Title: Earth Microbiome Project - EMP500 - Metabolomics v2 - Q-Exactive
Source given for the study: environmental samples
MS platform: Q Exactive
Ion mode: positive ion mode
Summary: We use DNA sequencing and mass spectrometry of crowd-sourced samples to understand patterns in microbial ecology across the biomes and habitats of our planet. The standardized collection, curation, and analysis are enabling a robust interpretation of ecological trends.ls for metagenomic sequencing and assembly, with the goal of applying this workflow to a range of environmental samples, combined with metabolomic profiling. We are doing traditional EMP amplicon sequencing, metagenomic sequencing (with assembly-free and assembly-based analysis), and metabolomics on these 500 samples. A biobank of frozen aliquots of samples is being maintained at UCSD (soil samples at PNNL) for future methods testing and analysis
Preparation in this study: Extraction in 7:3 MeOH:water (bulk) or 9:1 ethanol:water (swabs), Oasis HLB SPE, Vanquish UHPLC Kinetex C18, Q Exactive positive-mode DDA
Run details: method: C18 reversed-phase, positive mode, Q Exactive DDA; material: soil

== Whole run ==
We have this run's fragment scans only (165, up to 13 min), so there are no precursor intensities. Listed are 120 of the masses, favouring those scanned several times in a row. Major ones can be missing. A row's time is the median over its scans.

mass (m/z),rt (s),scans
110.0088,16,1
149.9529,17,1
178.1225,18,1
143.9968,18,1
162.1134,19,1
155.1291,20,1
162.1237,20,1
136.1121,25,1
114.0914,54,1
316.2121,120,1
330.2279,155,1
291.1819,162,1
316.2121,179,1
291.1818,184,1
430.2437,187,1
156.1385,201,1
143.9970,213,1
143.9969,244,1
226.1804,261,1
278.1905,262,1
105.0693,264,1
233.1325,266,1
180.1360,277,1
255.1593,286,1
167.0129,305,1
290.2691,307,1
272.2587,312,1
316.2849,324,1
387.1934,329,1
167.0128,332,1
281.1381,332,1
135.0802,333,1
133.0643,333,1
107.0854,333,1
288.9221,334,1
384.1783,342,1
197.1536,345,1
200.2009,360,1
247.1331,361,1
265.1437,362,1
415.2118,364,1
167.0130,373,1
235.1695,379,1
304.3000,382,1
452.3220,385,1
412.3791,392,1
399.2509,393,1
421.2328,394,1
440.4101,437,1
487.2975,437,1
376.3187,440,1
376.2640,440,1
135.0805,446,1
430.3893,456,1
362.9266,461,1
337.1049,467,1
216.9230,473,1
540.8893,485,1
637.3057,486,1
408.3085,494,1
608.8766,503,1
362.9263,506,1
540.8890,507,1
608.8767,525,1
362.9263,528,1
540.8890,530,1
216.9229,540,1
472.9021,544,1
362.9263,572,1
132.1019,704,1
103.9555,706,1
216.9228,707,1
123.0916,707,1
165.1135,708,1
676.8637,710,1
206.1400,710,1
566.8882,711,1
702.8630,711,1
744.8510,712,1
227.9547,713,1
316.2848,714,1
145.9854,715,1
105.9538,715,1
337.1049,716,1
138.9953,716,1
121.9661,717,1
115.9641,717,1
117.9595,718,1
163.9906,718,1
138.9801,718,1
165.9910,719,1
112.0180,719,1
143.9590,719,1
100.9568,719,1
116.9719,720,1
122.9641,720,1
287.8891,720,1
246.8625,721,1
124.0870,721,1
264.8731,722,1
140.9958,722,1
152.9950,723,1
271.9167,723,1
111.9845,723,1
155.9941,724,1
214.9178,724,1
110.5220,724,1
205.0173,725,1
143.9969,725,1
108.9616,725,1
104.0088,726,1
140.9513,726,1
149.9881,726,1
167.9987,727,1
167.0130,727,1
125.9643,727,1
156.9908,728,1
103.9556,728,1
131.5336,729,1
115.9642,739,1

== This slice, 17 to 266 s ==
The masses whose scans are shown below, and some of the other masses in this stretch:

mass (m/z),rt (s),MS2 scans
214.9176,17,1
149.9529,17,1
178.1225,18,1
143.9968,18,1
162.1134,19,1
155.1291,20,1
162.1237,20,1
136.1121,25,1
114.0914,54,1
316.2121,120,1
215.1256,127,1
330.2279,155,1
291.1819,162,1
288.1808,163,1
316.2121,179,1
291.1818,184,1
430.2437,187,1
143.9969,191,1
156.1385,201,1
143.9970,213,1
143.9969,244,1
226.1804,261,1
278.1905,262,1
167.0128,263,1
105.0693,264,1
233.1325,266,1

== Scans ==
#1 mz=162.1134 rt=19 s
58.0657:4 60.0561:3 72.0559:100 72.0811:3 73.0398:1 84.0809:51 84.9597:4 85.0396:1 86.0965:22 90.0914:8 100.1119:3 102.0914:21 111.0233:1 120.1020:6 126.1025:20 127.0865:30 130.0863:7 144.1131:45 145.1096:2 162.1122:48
Tentative composition C7H16NO3+.

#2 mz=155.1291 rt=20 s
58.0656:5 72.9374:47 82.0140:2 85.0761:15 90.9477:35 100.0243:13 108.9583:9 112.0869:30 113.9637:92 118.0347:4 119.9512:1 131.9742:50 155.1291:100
The ion is C7H15N4+. Another ion of the same compound would help confirm this. Some main peaks are unassigned, so the spectrum may be mixed.

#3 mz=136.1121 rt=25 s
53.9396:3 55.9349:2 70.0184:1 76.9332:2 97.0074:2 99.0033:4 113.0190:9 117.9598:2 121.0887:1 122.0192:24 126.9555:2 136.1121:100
Tentative composition C9H14N+.

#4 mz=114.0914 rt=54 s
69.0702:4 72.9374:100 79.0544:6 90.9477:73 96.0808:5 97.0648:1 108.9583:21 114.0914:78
Tentative composition C6H12NO+. Some main peaks are unassigned, so the spectrum may be mixed.

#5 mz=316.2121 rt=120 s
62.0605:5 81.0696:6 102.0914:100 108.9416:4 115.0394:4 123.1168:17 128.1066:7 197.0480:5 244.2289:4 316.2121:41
Likely formula C16H29NO5 ([M+H]+, ion C16H30NO5+). (p = 0.89). Class: Fatty Acyls.
Annotated peaks:
- 62.0605 C2H8NO+
- 81.0696 C6H9+
- 102.0914 C5H12NO+
- 115.0394 C5H7O3+
- 123.1168 C9H15+ (C7H15NO5 lost)
- 128.1066 C7H14NO+ (C9H16O4 lost)
- 316.2121 precursor
Structure candidates for C16H29NO5 [M+H]+, most likely first:
- 0.11 COC(=O)CCC(=O)OCCN1C(C)(C)CC(O)CC1(C)C
- 0.03 CC1(C)CC(OC(=O)CCCC(=O)O)CC(C)(C)N1CCO (in silico)
- 0.03 COC(=O)CCC(=O)OC1CC(C)(C)N(CCO)C(C)(C)C1 (in silico)
- 0.83 not listed

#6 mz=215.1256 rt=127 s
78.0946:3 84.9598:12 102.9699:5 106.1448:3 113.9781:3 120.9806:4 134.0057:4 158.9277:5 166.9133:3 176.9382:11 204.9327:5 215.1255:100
Reads as inorganic or metal-containing ion. (p = 0.80)

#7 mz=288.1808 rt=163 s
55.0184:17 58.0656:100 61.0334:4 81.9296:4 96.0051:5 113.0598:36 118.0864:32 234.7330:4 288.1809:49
Tentative composition C14H26NO5+. (p = 0.68).
Annotated peaks:
- 55.0184 C3H3O+
- 58.0656 C3H8N+
- 113.0598 C6H9O2+ (C8H17NO3 lost)
- 118.0864 C5H12NO2+ (C9H14O3 lost)
- 288.1809 precursor

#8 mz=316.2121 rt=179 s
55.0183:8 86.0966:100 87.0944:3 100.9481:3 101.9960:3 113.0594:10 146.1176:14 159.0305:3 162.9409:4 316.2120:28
Likely formula C16H29NO5 ([M+H]+, ion C16H30NO5+). (p = 0.78). Class: Carboxylic acids and derivatives. This scan alone may not settle the call.
Annotated peaks:
- 55.0183 C3H3O+
- 86.0966 C5H12N+
- 113.0594 C6H9O2+
- 146.1176 C7H16NO2+ (C9H14O3 lost)
- 316.2120 precursor

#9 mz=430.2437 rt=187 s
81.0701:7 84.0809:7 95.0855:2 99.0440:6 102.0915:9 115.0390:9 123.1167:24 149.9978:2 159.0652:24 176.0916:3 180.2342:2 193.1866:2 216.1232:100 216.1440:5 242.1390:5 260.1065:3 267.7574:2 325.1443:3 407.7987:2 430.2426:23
[M+H]+ of C21H35NO8, probably COC(=O)CCC(=O)OCCN1C(C)(C)CC(OC(=O)CCC(=O)OC)CC1(C)C. (p = 0.77). Class: Carboxylic acids and derivatives.
Annotated peaks:
- 81.0701 C6H9+
- 84.0809 C5H10N+ tetrahydropyridinium (piperidine type)
- 99.0440 C5H7O2+
- 102.0915 C5H12NO+
- 115.0390 C5H7O3+ from *C(=O)CCC(=O)OC
- 123.1167 C9H15+
- 159.0652 C7H11O4+ from *CCOC(=O)CCC(=O)OC
- 216.1232 C10H18NO4+
- 242.1390 C12H20NO4+ (C9H16O4 lost)
- 430.2426 precursor
Structure candidates for C21H35NO8 [M+H]+, most likely first:
- 0.77 COC(=O)CCC(=O)OCCN1C(C)(C)CC(OC(=O)CCC(=O)OC)CC1(C)C
- 0.23 not listed

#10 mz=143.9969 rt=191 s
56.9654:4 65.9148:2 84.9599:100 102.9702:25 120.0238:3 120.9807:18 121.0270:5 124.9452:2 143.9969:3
Probably not a sample metabolite as such: calcium adduct ion, CaC4H5N2Na+. (p = 0.80)

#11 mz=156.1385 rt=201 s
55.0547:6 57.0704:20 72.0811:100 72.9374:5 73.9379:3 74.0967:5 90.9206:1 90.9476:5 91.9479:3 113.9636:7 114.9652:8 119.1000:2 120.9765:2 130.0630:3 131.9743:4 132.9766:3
Likely formula C9H17NO ([M+H]+, ion C9H18NO+). (p = 0.72).
Annotated peaks:
- 55.0547 C4H7+ (C5H11NO lost)
- 57.0704 C4H9+ (C5H9NO lost)
- 72.0811 C4H10N+ (C5H8O lost)
- 74.0967 C4H12N+ (C5H6O lost)

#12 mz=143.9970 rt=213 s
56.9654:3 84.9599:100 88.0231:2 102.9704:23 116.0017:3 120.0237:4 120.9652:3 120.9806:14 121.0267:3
Probably not a sample metabolite as such: calcium adduct ion, CaC4H5N2Na+. (p = 0.80)

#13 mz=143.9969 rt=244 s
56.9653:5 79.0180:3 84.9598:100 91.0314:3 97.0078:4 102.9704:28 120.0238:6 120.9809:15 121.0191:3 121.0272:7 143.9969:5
Probably not a sample metabolite as such: calcium adduct ion, CaC4H5N2Na+. (p = 0.80)

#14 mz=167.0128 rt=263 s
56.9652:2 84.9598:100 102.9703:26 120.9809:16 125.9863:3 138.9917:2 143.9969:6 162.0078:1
Reads as inorganic or metal-containing ion. (p = 0.80)

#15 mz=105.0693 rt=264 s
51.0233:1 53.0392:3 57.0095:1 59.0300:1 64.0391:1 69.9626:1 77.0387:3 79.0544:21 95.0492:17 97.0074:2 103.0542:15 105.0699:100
The ion is C8H9+.

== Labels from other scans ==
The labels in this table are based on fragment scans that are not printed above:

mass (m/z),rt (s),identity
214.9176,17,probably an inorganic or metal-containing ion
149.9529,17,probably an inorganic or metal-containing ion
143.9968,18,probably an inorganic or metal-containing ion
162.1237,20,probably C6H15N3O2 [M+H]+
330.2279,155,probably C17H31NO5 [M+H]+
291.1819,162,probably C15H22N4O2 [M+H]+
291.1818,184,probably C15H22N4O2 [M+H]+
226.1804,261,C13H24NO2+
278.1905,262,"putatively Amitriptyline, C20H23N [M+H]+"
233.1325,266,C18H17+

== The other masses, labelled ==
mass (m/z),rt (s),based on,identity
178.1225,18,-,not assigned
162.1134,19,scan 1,tentatively C7H16NO3+
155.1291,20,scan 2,probably C7H15N4+ (the spectrum may be mixed)
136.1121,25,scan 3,tentatively C9H14N+
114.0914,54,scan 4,tentatively C6H12NO+ (the spectrum may be mixed)
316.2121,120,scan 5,probably C16H29NO5 [M+H]+
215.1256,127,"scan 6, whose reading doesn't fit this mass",not assigned
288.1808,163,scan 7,tentatively C14H26NO5+
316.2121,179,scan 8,probably C16H29NO5 [M+H]+
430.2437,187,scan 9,"likely COC(=O)CCC(=O)OCCN1C(C)(C)CC(OC(=O)CCC(=O)OC)CC1(C)C, C21H35NO8 [M+H]+, usually a lab contaminant"
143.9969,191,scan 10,probably a calcium adduct ion
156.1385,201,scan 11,probably C9H17NO [M+H]+
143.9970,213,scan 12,probably a calcium adduct ion
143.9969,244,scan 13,probably a calcium adduct ion
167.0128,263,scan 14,probably an inorganic or metal-containing ion
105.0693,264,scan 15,probably C8H9+